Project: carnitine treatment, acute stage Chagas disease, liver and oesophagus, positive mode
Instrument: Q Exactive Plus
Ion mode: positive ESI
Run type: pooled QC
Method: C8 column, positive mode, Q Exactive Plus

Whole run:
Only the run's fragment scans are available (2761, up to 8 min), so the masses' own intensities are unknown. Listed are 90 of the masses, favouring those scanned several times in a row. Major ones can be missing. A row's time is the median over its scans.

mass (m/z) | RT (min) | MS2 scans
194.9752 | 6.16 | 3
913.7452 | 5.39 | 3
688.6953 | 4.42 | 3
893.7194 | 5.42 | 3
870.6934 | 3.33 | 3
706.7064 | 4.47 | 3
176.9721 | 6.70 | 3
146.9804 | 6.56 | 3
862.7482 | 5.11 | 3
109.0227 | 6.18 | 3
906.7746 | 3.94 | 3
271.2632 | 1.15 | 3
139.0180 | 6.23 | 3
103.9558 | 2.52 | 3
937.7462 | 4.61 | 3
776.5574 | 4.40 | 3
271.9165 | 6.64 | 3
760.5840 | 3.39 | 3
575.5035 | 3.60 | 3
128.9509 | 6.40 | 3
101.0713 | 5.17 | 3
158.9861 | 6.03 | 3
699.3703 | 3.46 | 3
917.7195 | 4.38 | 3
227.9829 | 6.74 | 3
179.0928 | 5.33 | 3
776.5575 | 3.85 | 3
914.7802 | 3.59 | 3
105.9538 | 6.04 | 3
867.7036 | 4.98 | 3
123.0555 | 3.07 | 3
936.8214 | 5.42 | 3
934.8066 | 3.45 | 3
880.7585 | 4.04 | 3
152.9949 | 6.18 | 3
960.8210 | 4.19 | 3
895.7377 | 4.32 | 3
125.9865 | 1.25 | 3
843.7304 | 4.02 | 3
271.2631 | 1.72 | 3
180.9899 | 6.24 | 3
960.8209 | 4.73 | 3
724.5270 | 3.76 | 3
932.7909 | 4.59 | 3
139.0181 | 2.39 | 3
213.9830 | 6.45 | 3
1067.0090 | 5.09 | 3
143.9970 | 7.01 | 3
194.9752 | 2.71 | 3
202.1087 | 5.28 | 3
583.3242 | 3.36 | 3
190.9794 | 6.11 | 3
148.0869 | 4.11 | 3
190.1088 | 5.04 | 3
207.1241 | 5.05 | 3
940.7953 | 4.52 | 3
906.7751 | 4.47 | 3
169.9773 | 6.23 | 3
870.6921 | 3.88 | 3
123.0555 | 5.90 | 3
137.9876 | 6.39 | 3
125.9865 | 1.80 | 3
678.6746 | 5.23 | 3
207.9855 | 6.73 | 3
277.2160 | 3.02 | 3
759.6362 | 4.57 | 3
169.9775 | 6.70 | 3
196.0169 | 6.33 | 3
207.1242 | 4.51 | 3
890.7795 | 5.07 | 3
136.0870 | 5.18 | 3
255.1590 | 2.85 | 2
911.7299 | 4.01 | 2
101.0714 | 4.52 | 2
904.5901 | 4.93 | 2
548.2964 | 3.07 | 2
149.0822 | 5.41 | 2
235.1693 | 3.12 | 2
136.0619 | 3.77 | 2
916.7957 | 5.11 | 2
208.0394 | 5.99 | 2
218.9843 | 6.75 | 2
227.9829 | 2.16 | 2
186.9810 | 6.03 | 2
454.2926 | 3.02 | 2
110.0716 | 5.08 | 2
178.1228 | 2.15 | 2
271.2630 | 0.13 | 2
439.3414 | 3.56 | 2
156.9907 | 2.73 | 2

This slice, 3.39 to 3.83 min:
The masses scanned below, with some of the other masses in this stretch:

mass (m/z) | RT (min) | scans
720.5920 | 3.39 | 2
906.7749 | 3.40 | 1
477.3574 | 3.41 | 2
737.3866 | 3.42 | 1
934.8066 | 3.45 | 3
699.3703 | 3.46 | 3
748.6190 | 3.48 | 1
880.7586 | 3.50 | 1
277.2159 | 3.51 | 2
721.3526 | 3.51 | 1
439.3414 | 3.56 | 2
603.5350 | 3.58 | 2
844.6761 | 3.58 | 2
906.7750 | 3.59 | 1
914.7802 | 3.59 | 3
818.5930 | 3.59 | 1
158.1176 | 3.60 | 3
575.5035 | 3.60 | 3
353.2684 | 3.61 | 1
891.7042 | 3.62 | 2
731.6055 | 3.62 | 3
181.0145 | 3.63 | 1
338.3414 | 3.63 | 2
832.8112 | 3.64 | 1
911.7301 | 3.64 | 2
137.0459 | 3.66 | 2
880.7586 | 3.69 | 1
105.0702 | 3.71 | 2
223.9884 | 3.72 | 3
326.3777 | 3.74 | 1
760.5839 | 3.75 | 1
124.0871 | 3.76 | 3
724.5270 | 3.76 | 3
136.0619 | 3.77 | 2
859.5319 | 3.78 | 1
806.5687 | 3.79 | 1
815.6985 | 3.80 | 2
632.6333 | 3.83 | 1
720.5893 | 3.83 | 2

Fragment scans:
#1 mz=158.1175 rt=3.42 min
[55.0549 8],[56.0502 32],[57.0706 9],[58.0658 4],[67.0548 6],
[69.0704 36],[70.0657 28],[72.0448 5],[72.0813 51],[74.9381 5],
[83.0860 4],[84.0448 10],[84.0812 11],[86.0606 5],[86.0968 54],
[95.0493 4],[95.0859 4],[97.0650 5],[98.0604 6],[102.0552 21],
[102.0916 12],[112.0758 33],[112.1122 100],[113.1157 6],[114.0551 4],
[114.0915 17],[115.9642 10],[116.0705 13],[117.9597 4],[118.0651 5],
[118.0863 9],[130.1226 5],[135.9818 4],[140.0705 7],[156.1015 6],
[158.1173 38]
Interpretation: Ion C8H16NO2+, likely [M+H]+ of C8H15NO2; structure open. Confidence 0.84.
Chance of each structure for C8H15NO2 [M+H]+: 2-(ethenylamino)-4-methylpentanoic acid, C=CNC(CC(C)C)C(=O)O: 0.12; 2-methyl-4-(2-methylpropyl)-1,3-oxazolidin-5-one, CC(C)CC1NC(C)OC1=O: 0.04; other: 0.84
Peak assignments: 158.1173 precursor; 130.1226 C7H16NO+; 118.0863 C5H12NO2+; 116.0705 C5H10NO2+; 114.0915 C6H12NO+; 114.0551 C5H8NO2+; 112.1122 C7H14N+; 112.0758 C6H10NO+; 102.0916 C5H12NO+; 102.0552 C4H8NO2+; 98.0604 C5H8NO+; 97.0650 C6H9O+; 95.0859 C7H11+; 86.0968 C5H12N+; 86.0606 C4H8NO+; 84.0812 C5H10N+; 84.0448 C4H6NO+; 72.0813 C4H10N+; 72.0448 C3H6NO+; 70.0657 C4H8N+; 69.0704 C5H9+; 67.0548 C5H7+; 57.0706 C4H9+; 56.0502 C3H6N+; 55.0549 C4H7+

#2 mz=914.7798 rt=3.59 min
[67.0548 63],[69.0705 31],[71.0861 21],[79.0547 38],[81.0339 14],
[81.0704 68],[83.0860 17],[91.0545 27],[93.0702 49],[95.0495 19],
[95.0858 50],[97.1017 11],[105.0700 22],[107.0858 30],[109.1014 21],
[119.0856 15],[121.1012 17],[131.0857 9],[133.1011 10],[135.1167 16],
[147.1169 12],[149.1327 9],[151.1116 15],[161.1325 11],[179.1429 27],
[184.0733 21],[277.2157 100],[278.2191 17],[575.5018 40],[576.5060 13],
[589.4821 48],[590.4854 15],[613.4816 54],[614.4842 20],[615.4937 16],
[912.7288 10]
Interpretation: Best ion formula, uncertain: C57H104NO7+. Confidence 0.58.
Peak assignments: 179.1429 C12H19O+; 161.1325 C12H17+; 151.1116 C10H15O+; 149.1327 C11H17+; 147.1169 C11H15+; 135.1167 C10H15+; 133.1011 C10H13+; 131.0857 C10H11+; 121.1012 C9H13+; 119.0856 C9H11+; 109.1014 C8H13+; 107.0858 C8H11+; 105.0700 C8H9+; 97.1017 C7H13+; 95.0858 C7H11+; 95.0495 C6H7O+; 93.0702 C7H9+; 91.0545 C7H7+; 83.0860 C6H11+; 81.0704 C6H9+; 81.0339 C5H5O+; 79.0547 C6H7+; 71.0861 C5H11+; 69.0705 C5H9+; 67.0548 C5H7+

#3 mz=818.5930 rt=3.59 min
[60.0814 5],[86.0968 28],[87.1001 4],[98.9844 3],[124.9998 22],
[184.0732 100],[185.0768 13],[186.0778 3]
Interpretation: Tentatively the lipid PC 36:2;O2 (C44H84NO10P, [M+H]+). Confidence 0.68.
Peak assignments: 184.0732 C5H15NO4P+; 124.9998 C2H6O4P+; 86.0968 C5H12N+; 60.0814 C3H10N+

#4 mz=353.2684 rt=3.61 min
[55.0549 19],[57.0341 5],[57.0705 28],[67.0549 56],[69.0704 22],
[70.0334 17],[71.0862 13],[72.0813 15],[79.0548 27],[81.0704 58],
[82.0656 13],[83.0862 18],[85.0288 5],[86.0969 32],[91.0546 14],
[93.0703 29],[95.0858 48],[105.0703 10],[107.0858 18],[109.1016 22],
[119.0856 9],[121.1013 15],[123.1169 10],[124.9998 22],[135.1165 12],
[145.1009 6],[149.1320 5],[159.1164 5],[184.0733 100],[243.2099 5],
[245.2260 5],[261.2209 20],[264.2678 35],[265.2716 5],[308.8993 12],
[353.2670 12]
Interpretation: Low-mass fragments fit 123.1169 C9H15+, 121.1013 C9H13+, 119.0856 C9H11+, 109.1016 C8H13+, 107.0858 C8H11+, 105.0703 C8H9+, 95.0858 C7H11+, 93.0703 C7H9+, 91.0546 C7H7+, 86.0969 C5H12N+, 83.0862 C6H11+, 82.0656 C5H8N+, 81.0704 C6H9+, 79.0548 C6H7+, 72.0813 C4H10N+, 71.0862 C5H11+, 69.0704 C5H9+, 67.0549 C5H7+, 57.0341 C3H5O+.

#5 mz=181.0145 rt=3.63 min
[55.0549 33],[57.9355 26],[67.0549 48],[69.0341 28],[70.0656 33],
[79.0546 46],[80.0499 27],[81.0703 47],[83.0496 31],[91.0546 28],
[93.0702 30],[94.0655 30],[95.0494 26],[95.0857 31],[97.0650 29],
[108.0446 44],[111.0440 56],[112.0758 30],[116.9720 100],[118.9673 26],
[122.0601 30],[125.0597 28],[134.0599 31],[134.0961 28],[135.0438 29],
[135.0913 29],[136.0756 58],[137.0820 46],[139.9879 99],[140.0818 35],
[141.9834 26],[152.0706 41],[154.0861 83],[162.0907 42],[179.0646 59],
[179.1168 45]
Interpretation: No confident match or formula.

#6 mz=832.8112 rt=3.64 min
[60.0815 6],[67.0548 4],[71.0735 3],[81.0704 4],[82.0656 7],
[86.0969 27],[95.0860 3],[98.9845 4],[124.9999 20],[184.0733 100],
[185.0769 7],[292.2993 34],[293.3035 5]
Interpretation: Low-mass fragments fit 86.0969 C5H12N+, 82.0656 C5H8N+.

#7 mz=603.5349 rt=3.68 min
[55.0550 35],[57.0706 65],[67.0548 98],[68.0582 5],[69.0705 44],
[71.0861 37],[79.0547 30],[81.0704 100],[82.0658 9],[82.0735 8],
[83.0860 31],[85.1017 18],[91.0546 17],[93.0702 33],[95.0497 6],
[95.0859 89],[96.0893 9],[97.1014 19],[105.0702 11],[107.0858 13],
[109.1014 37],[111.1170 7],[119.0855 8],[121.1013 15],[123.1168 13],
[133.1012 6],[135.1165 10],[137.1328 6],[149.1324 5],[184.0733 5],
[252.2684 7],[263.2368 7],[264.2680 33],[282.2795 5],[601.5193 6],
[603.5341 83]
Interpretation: Ion C39H71O4+, likely [M+H-H2O]+ of C39H72O5; structure open. Confidence 0.91.
Peak assignments: 603.5341 precursor; 263.2368 C18H31O+; 149.1324 C11H17+; 137.1328 C10H17+; 135.1165 C10H15+; 133.1012 C10H13+; 123.1168 C9H15+; 121.1013 C9H13+; 119.0855 C9H11+; 111.1170 C8H15+; 109.1014 C8H13+; 107.0858 C8H11+; 105.0702 C8H9+; 97.1014 C7H13+; 95.0859 C7H11+; 95.0497 C6H7O+; 93.0702 C7H9+; 91.0546 C7H7+; 85.1017 C6H13+; 83.0860 C6H11+; 81.0704 C6H9+; 79.0547 C6H7+; 71.0861 C5H11+; 69.0705 C5H9+; 67.0548 C5H7+; 57.0706 C4H9+; 55.0550 C4H7+

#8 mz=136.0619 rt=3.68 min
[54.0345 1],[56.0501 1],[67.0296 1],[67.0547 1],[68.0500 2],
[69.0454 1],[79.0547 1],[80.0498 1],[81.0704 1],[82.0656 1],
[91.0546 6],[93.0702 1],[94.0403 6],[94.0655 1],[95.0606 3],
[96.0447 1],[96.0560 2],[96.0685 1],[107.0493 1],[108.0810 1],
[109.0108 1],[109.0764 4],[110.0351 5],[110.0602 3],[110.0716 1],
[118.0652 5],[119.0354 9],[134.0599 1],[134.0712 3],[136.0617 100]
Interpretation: Ion formula C5H6N5+; adduct and structure open.

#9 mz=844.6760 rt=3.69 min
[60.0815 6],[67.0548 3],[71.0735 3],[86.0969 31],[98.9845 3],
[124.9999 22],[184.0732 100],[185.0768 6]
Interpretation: phosphatidylcholine; PC 40:1; C48H94NO8P; [M+H]+.
Peak assignments: 184.0732 C5H15NO4P+; 124.9999 C2H6O4P+; 86.0969 C5H12N+; 60.0815 C3H10N+

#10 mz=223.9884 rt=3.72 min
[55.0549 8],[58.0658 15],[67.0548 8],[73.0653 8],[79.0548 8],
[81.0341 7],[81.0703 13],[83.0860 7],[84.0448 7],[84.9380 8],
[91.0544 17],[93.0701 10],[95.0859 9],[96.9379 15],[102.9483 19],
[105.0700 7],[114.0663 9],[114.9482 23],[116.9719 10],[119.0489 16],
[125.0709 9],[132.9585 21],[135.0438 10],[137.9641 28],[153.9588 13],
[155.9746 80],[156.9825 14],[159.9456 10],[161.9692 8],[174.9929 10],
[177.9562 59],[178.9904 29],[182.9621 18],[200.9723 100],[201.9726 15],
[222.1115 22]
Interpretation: Likely inorganic or metal-containing ion. Confidence 0.80.

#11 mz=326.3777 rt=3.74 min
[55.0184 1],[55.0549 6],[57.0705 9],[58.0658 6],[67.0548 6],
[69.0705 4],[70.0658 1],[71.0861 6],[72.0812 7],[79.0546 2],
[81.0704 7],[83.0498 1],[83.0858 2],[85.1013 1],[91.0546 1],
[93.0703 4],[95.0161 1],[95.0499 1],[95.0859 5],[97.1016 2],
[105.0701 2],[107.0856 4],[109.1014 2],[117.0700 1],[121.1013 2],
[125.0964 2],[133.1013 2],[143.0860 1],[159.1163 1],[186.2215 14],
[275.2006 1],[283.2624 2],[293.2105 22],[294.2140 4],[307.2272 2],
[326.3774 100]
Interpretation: Ion formula C22H48N+; adduct and structure open. A better scan would help confirm this.

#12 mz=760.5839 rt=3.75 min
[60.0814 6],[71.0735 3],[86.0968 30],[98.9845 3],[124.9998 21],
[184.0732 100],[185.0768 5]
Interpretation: [M+H]+ of PC 34:1, C42H82NO8P (rule-based lipid annotation).
Peak assignments: 184.0732 C5H15NO4P+; 124.9998 C2H6O4P+; 86.0968 C5H12N+; 60.0814 C3H10N+

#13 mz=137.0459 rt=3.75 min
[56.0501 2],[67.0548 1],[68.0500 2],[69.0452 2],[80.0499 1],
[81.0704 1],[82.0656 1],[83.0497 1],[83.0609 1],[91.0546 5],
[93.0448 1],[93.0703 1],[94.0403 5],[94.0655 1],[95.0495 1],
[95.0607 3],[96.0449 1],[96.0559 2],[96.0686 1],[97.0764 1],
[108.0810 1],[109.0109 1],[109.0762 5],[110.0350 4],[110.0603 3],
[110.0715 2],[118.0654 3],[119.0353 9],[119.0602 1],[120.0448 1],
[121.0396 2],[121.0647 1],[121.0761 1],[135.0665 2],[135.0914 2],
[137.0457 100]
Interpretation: Ion C5H5N4O+, likely [M+H]+ of C5H4N4O; structure open.

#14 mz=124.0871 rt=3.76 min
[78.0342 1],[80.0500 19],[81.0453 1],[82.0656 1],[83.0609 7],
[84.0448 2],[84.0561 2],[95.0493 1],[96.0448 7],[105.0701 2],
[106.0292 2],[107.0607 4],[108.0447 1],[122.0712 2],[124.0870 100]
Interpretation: Ion formula C6H10N3+; adduct and structure open. Confidence 1.00.
Peak assignments: 124.0870 precursor; 107.0607 C6H7N2+; 84.0561 C3H6N3+; 83.0609 C4H7N2+; 80.0500 C5H6N+

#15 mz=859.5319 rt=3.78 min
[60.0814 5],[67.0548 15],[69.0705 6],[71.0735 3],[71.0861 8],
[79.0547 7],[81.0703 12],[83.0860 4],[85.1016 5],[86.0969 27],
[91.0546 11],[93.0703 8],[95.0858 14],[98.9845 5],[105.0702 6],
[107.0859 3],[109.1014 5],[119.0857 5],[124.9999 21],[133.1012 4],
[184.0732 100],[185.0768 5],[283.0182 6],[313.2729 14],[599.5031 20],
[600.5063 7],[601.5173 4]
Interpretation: Low-mass fragments fit 109.1014 C8H13+, 105.0702 C8H9+, 95.0858 C7H11+, 93.0703 C7H9+, 91.0546 C7H7+, 86.0969 C5H12N+, 81.0703 C6H9+, 79.0547 C6H7+, 71.0861 C5H11+, 69.0705 C5H9+, 67.0548 C5H7+.

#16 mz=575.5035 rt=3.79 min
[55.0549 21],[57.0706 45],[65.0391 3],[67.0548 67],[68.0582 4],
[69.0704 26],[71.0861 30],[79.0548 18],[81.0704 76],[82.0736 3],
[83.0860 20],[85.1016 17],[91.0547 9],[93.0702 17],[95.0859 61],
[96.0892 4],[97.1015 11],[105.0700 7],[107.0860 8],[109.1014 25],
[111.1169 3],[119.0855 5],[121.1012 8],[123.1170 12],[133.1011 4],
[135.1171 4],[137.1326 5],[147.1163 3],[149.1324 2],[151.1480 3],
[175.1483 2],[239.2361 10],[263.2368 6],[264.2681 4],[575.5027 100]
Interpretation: Ion formula C37H67O4+; adduct and structure open. Confidence 1.00. Class: Glycerolipids.
Peak assignments: 575.5027 precursor; 263.2368 C18H31O+; 137.1326 C10H17+; 135.1171 C10H15+; 133.1011 C10H13+; 123.1170 C9H15+; 121.1012 C9H13+; 119.0855 C9H11+; 109.1014 C8H13+; 107.0860 C8H11+; 105.0700 C8H9+; 97.1015 C7H13+; 95.0859 C7H11+; 93.0702 C7H9+; 91.0547 C7H7+; 85.1016 C6H13+; 83.0860 C6H11+; 81.0704 C6H9+; 79.0548 C6H7+; 71.0861 C5H11+; 69.0704 C5H9+; 67.0548 C5H7+; 57.0706 C4H9+; 55.0549 C4H7+

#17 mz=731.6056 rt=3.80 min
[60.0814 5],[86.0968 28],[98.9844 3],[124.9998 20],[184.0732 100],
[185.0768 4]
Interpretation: Level 3: SM 36:1;O2 | C41H83N2O6P | [M+H]+.
Peak assignments: 184.0732 C5H15NO4P+; 124.9998 C2H6O4P+; 86.0968 C5H12N+; 60.0814 C3H10N+

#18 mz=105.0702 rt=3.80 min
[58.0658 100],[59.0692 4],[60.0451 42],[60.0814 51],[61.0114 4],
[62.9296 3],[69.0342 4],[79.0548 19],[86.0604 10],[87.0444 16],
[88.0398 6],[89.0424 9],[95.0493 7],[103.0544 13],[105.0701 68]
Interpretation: Ion formula C8H9+; adduct and structure open. May be an in-source fragment.

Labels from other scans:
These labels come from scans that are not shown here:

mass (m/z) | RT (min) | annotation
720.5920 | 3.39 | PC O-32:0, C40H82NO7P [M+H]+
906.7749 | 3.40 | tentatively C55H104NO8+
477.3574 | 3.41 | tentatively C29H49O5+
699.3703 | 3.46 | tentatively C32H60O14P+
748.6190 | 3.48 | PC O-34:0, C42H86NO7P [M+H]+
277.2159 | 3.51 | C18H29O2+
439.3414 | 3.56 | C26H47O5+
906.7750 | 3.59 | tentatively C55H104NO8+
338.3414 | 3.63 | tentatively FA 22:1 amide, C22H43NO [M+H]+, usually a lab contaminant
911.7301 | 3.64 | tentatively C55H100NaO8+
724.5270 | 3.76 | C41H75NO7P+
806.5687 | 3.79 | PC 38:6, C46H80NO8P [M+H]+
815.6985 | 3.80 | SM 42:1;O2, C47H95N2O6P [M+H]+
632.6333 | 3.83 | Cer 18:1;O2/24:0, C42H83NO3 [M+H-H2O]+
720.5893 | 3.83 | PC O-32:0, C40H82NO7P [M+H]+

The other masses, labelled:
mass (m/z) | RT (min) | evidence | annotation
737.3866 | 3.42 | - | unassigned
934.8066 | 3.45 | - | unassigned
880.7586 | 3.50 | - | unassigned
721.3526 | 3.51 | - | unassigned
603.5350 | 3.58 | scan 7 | probably C39H72O5 [M+H-H2O]+
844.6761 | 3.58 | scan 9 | PC 40:1, C48H94NO8P [M+H]+
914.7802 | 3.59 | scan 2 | tentatively C57H104NO7+
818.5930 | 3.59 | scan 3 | tentatively PC 36:2;O2, C44H84NO10P [M+H]+
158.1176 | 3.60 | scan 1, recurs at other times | probably C8H15NO2 [M+H]+ (perhaps background, or a peak's tail)
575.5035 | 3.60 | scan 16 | C37H67O4+
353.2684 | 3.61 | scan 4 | unassigned
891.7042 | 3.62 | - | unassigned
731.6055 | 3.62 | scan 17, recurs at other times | SM 36:1;O2, C41H83N2O6P [M+H]+ (perhaps background, or a peak's tail)
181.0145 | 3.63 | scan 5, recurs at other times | unassigned (perhaps background, or a peak's tail)
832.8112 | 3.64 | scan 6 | unassigned
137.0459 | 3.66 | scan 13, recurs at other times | probably C5H4N4O [M+H]+ (perhaps background, or a peak's tail)
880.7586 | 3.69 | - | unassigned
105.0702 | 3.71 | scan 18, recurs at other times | probably C8H9+ (perhaps background, or a peak's tail)
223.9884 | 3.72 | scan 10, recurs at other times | probably an inorganic or metal-containing ion (perhaps background, or a peak's tail)
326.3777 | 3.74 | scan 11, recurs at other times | probably C22H48N+ (perhaps background, or a peak's tail)
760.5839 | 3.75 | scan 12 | PC 34:1, C42H82NO8P [M+H]+
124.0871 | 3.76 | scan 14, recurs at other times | C6H10N3+ (perhaps background, or a peak's tail)
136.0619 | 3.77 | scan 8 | probably C5H6N5+
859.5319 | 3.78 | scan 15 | unassigned